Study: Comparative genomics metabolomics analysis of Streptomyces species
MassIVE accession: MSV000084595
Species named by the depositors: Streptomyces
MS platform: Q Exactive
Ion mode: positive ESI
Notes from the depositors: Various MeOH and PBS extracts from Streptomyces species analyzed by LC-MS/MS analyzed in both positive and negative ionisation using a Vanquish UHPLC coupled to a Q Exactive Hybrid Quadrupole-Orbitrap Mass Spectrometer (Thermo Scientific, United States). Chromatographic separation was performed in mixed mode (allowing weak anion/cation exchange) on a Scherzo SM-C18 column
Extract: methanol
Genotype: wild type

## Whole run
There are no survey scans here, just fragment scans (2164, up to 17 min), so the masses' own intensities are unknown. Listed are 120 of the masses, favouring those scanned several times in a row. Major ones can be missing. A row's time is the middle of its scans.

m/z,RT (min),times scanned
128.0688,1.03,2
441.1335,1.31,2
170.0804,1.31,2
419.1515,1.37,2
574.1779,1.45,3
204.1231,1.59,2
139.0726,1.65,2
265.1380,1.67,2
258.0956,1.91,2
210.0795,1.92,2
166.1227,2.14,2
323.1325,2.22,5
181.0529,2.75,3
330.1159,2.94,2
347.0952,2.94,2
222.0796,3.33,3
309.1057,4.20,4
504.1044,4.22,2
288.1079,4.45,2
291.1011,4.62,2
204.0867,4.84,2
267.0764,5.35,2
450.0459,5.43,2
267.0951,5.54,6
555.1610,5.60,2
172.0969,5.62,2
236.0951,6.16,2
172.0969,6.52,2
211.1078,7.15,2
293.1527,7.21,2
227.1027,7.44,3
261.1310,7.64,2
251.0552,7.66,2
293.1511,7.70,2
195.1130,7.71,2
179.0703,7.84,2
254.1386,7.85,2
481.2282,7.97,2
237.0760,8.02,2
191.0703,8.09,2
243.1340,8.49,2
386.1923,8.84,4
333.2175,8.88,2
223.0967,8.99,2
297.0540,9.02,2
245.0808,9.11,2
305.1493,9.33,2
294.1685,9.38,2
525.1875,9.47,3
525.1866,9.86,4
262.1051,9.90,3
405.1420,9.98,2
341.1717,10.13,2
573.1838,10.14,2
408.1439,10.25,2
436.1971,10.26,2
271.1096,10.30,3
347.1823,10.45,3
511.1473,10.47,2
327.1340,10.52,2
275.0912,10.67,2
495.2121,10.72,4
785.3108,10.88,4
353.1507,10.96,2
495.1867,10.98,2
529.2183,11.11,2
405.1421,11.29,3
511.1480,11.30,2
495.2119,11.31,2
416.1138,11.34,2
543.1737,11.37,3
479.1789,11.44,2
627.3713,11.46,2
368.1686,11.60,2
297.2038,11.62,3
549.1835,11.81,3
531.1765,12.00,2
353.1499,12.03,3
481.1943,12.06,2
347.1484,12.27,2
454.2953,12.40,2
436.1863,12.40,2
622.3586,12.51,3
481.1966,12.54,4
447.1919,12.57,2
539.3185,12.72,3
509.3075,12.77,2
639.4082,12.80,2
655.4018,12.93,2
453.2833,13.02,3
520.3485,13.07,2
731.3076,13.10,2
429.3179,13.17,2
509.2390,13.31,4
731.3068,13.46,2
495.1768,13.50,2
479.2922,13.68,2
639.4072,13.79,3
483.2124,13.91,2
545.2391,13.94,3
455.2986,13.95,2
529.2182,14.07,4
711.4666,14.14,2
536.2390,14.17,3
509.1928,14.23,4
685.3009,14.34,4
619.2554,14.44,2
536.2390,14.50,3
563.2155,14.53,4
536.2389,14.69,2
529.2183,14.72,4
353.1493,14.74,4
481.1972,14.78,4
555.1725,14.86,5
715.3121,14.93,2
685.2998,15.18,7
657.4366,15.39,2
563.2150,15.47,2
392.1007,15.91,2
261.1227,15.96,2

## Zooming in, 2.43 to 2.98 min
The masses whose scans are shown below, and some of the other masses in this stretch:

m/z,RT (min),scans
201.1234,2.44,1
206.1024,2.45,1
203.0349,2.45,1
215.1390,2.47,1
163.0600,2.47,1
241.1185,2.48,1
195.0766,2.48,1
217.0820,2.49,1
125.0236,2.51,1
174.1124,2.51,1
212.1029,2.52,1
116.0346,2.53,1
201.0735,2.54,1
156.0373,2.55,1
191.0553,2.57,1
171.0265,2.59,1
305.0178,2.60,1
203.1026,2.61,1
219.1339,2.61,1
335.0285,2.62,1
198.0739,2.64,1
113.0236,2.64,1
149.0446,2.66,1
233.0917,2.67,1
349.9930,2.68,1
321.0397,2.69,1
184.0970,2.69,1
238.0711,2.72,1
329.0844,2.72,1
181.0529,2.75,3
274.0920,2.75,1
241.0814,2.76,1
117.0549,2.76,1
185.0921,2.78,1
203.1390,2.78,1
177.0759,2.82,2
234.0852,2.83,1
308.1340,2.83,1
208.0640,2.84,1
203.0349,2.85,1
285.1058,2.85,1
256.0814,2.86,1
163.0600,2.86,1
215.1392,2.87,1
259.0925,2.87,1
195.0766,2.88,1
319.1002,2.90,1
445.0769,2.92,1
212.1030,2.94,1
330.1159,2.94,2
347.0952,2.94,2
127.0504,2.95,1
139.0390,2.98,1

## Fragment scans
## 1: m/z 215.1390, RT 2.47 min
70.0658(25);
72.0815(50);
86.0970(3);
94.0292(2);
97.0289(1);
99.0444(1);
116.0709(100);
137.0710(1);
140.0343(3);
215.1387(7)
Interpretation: Fragments: 116.0709 C5H10NO2+, 72.0815 C4H10N+. [M+H]+ of C10H18N2O3; probably Valylproline, CC(C)C(N)C(=O)N1CCCC1C(=O)O or a near isomer. Likely class: Carboxylic acids and derivatives.

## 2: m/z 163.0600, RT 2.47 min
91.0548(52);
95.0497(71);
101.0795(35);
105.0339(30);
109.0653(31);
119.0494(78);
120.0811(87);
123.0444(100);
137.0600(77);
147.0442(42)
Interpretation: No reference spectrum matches. No confident formula. By mass alone: 109.0653 C7H9O+, 95.0497 C6H7O+, 91.0548 C7H7+. Commonly read as 91.0548 (benzyl or tropylium), though other structures fit.

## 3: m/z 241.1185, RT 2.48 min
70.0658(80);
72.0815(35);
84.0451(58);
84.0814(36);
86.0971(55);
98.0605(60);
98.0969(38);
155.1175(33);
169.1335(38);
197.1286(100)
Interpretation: The ion is C11H17N2O4+. This ion alone may not settle the call.

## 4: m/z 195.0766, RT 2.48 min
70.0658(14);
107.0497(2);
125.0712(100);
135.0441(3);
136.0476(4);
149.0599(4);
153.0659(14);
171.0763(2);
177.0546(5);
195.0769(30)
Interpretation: Assigned ions: 153.0659 C7H9N2O2+, 125.0712 C6H9N2O+, 70.0658 C4H8N+. The ion is C9H11N2O3+.

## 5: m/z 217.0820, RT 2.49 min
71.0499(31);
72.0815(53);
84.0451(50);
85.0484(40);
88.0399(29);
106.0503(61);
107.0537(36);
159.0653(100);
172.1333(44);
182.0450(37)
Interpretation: Assigned ions: 159.0653 C7H11O4+, 106.0503 C3H8NO3+. The ion is C8H13N2O5+.

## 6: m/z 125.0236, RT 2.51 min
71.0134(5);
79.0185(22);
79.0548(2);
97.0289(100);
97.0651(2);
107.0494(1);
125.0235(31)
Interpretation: Fragments: 97.0289 C5H5O2+, 79.0185 C5H3O+, 71.0134 C3H3O2+. Best ion formula, uncertain: C6H5O3+.
Structure candidates for C6H4O3 [M+H]+, most likely first: 4-oxopyran-3-carbaldehyde, O=Cc1coccc1=O, p=0.13 | O=C1C=CC(O)=CC1=O (in silico), p=0.09 | 4-oxopyran-2-carbaldehyde, O=Cc1cc(=O)cco1, p=0.03 | none of these, p=0.75

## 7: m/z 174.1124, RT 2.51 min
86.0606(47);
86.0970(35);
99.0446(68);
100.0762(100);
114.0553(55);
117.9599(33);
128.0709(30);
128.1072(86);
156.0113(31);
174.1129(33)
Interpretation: Assigned product ions: 128.1072 C7H14NO+, 100.0762 C5H10NO+, 99.0446 C5H7O2+. Likely formula C8H15NO3 ([M+H]+, ion C8H16NO3+).

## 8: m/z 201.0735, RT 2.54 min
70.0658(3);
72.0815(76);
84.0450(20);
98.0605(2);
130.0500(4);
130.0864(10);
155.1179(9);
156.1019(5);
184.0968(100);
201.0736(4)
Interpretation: Best ion formula, uncertain: C7H14NaO5+. The call may need more than this one scan. Much of the strong signal is not assigned to this ion.

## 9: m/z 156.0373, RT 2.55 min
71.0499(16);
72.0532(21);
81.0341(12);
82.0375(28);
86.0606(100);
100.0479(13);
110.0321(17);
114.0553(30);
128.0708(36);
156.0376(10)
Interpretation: The ion is C7H7O4+. The selected precursor is its M+1 isotope peak.

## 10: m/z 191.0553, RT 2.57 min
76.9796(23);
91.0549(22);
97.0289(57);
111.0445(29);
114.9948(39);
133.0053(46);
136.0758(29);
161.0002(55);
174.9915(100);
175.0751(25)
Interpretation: Assigned product ions: 111.0445 C6H7O2+, 97.0289 C5H5O2+. Best ion formula, uncertain: C7H11O6+. Much of the strong signal is not assigned to this ion.

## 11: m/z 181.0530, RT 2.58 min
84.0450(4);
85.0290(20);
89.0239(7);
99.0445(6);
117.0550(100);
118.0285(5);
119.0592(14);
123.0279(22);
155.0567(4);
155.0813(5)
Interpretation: Fragments: 117.0550 C5H9O3+, 89.0239 C3H5O3+, 85.0290 C4H5O2+. Best ion formula, uncertain: C6H13O4S+.

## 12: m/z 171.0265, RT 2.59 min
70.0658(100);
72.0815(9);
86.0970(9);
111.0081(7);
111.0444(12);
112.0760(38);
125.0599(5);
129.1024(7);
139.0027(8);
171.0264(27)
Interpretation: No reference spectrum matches. No confident formula.

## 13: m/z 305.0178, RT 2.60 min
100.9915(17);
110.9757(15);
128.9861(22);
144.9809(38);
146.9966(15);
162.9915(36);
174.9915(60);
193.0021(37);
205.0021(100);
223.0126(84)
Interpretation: Reads as metal adduct ion.

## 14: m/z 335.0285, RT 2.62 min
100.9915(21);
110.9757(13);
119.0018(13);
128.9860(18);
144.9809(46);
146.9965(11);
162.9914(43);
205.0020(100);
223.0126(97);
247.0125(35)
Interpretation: Reads as metal adduct ion.

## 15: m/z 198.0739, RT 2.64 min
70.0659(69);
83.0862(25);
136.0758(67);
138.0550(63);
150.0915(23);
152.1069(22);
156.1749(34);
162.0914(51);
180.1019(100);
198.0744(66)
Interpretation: Best ion formula, uncertain: C7H13NNaO4+. This scan alone may not settle the call.

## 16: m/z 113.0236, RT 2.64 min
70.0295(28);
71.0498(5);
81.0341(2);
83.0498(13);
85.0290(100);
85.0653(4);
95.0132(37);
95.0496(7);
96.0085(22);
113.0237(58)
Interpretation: Assigned ions: 95.0132 C5H3O2+, 85.0290 C4H5O2+. Best ion formula, uncertain: C5H5O3+.

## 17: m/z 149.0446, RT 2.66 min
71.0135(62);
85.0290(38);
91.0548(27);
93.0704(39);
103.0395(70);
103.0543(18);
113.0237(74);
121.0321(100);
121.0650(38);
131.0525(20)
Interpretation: Peaks explained: 113.0237 C5H5O3+, 103.0395 C4H7O3+, 85.0290 C4H5O2+, 71.0135 C3H3O2+. Likely formula C5H8O5 ([M+H]+, ion C5H9O5+).

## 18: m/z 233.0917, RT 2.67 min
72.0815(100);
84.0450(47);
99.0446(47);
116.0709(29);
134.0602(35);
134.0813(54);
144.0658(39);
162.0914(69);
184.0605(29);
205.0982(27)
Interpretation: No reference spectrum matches. No confident formula. Neutral losses: CO to 205.0982. By mass alone: 162.0914 C10H12NO+, 144.0658 C6H10NO3+, 116.0709 C5H10NO2+, 99.0446 C5H7O2+, 84.0450 C4H6NO+. Commonly read as 84.0450 (glutamate or glutamine fragment), though other structures fit.

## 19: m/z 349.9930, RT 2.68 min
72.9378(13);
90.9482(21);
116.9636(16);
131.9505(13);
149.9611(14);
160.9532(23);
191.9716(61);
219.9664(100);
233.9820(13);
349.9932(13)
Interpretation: Reads as inorganic or metal-containing ion.

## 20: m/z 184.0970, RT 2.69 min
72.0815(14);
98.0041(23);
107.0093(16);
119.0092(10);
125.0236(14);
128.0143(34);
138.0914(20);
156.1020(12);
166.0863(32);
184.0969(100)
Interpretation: Assigned ions: 166.0863 C9H12NO2+, 138.0914 C8H12NO+, 125.0236 C6H5O3+, 72.0815 C4H10N+. Best ion formula, uncertain: C9H14NO3+.

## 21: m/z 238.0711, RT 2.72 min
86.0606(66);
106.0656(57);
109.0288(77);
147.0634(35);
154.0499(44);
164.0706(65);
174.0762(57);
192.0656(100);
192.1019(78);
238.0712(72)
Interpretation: Peaks explained: 192.0656 C10H10NO3+, 164.0706 C9H10NO2+, 154.0499 C7H8NO3+, 109.0288 C6H5O2+, 106.0656 C7H8N+, 86.0606 C4H8NO+. Best ion formula, uncertain: C11H12NO5+.

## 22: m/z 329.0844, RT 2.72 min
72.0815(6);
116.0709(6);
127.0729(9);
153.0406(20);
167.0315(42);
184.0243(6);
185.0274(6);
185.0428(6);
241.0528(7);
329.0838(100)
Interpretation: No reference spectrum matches. No confident formula. Neutral losses: C6H10O5 to 167.0315. By mass alone: 116.0709 C5H10NO2+.

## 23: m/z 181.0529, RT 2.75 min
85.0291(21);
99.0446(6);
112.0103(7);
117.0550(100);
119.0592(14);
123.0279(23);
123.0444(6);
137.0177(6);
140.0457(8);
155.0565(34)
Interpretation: Fragment formulas: 117.0550 C5H9O3+, 85.0291 C4H5O2+. Best ion formula, uncertain: C6H13O4S+.

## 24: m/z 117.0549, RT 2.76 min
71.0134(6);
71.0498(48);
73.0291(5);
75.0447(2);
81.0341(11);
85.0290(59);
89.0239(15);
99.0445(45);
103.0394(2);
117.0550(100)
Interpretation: Assigned product ions: 85.0290 C4H5O2+, 71.0498 C4H7O+. Likely formula C5H8O3 ([M+H]+, ion C5H9O3+).

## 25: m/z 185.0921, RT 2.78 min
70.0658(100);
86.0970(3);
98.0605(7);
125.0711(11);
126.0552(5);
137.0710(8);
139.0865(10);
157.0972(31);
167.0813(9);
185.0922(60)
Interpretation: Likely formula C8H12N2O3 ([M+H]+, ion C8H13N2O3+).
Structure candidates for C8H12N2O3 [M+H]+, most likely first: O=C1NC(CO)C(=O)N2CCCC12, p=0.17 | none of these, p=0.83

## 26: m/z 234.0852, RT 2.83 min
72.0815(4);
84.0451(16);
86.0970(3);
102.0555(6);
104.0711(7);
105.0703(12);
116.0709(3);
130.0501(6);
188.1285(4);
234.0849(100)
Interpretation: Best ion formula, uncertain: C9H13N3NaO3+. This ion alone may not settle the call.

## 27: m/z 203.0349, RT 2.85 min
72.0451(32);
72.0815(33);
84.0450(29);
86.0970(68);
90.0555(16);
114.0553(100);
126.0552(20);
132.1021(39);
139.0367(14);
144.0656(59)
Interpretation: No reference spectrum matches. No confident formula. By mass alone: 126.0552 C6H8NO2+, 114.0553 C5H8NO2+, 84.0450 C4H6NO+. Commonly read as 84.0450 (glutamate or glutamine fragment), though other structures fit.

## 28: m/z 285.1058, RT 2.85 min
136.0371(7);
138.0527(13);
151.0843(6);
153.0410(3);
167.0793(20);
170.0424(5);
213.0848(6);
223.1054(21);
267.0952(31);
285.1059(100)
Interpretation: Fragment formulas: 267.0952 C10H16N2NaO5+, 223.1054 C9H16N2NaO3+, 167.0793 C6H12N2NaO2+. Likely formula C10H18N2O6 ([M+Na]+, ion C10H18N2NaO6+).

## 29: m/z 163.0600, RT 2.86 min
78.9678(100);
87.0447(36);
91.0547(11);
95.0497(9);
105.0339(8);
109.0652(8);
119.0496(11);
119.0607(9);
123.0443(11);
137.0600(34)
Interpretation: Best ion formula, uncertain: C6H11O5+. This scan alone may not settle the call. Much of the strong signal is not assigned to this ion.

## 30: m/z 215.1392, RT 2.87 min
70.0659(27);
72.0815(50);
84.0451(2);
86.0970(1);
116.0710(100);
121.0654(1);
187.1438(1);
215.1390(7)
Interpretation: Assigned ions: 116.0710 C5H10NO2+, 72.0815 C4H10N+. [M+H]+ of C10H18N2O3; probably Valylproline, CC(C)C(N)C(=O)N1CCCC1C(=O)O or a near isomer.

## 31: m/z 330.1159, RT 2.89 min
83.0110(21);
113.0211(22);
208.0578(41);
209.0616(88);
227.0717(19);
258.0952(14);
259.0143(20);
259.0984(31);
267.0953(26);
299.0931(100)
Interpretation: Assigned product ions: 258.0952 C9H17NNaO6+, 208.0578 C8H11NNaO4+, 113.0211 C3H6NaO3+, 83.0110 C2H4NaO2+. Likely formula C12H21NO8 ([M+Na]+, ion C12H21NNaO8+).

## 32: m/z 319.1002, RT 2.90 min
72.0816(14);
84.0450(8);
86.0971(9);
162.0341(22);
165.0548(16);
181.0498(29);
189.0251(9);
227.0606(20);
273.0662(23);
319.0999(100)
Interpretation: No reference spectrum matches. No confident formula. By mass alone: 86.0971 C5H12N+, 84.0450 C4H6NO+. Commonly read as 86.0971 (leucine or isoleucine immonium), 84.0450 (glutamate or glutamine fragment), though other structures fit.

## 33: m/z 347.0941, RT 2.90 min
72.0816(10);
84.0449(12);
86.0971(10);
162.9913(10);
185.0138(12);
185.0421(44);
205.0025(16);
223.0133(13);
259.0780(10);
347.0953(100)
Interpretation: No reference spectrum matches. No confident formula. Neutral losses: C6H10O5 to 185.0421. By mass alone: 86.0971 C5H12N+, 84.0449 C4H6NO+. Commonly read as 86.0971 (leucine or isoleucine immonium), 84.0449 (glutamate or glutamine fragment), though other structures fit.

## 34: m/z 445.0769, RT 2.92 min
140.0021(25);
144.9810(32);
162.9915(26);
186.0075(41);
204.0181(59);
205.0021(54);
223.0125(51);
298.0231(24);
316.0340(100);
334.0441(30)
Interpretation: Reads as metal adduct ion.

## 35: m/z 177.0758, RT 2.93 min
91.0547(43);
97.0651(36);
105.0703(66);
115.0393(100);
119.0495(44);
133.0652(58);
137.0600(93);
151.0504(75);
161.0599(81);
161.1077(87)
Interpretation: The ion is C7H13O5+. This scan alone may not settle the call. Much of the strong signal is not assigned to this ion.

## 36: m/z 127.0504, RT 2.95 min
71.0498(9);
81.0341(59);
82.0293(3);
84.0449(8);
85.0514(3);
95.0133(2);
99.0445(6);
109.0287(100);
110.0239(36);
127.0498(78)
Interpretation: Assigned product ions: 110.0239 C5H4NO2+, 84.0449 C4H6NO+, 71.0498 C4H7O+. Likely formula C5H6N2O2 ([M+H]+, ion C5H7N2O2+).

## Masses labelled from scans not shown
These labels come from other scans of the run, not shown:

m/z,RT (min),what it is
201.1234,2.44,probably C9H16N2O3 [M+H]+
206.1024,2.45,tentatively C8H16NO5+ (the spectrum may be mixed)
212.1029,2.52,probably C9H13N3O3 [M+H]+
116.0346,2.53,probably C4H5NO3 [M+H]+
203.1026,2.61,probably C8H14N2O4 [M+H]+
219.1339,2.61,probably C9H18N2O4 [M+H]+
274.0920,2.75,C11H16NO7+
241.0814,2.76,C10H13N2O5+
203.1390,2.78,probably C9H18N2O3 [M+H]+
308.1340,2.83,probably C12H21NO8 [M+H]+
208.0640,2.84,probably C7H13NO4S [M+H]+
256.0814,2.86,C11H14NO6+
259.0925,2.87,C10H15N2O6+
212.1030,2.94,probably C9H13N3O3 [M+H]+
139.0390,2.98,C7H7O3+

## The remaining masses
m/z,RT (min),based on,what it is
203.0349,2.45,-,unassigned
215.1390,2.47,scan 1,"likely Valylproline or an isomer, C10H18N2O3 [M+H]+"
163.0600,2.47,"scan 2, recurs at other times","unassigned (perhaps background, or a peak's tail)"
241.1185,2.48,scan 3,probably C11H17N2O4+
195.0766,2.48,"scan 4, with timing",probably [M+H-NH3]+ of the molecule that gives 212.1029 (C9H13N3O3)
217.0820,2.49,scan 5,C8H13N2O5+
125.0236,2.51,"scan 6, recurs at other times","tentatively C6H5O3+ (perhaps background, or a peak's tail)"
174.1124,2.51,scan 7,probably C8H15NO3 [M+H]+
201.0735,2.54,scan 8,tentatively C7H14NaO5+ (the spectrum may be mixed)
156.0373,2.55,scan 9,perhaps an isotope peak of C7H7O4+
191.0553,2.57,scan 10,tentatively C7H11O6+ (the spectrum may be mixed)
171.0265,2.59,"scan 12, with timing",probably [M+Na]+ of the molecule that gives 149.0446 (C5H8O5)
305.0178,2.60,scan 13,probably a metal adduct ion
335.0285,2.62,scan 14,probably a metal adduct ion
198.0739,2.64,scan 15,tentatively C7H13NNaO4+
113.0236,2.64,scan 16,tentatively C5H5O3+
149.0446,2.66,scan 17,probably C5H8O5 [M+H]+
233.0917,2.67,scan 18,unassigned
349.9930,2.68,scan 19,probably an inorganic or metal-containing ion
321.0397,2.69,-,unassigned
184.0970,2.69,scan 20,tentatively C9H14NO3+
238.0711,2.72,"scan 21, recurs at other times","tentatively C11H12NO5+ (perhaps background, or a peak's tail)"
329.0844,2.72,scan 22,unassigned
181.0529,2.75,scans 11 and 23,tentatively C6H13O4S+
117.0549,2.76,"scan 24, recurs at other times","probably C5H8O3 [M+H]+ (perhaps background, or a peak's tail)"
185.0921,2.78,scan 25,probably C8H12N2O3 [M+H]+
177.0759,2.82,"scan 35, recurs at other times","probably C7H13O5+ (the spectrum may be mixed) (perhaps background, or a peak's tail)"
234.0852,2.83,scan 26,tentatively C9H13N3NaO3+
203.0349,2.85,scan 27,unassigned
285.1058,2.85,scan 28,probably C10H18N2O6 [M+Na]+
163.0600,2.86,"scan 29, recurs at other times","tentatively C6H11O5+ (the spectrum may be mixed) (perhaps background, or a peak's tail)"
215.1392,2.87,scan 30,"likely Valylproline or an isomer, C10H18N2O3 [M+H]+"
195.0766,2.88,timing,probably [M+H-NH3]+ of the molecule that gives 212.1030 (C9H13N3O3)
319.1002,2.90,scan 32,unassigned
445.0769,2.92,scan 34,probably a metal adduct ion
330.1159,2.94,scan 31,probably C12H21NO8 [M+Na]+
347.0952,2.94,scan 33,unassigned
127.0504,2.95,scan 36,probably C5H6N2O2 [M+H]+

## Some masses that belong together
- At 2.52 min, 2 masses probably come from one molecule, C9H13N3O3: 212.1029 [M+H]+ and 195.0766 [M+H-NH3]+.
- At 2.66 min, 2 masses probably come from one molecule, C5H8O5: 149.0446 [M+H]+ and 171.0265 [M+Na]+.
- At 2.94 min, 2 masses probably come from one molecule, C9H13N3O3: 212.1030 [M+H]+ and 195.0766 [M+H-NH3]+.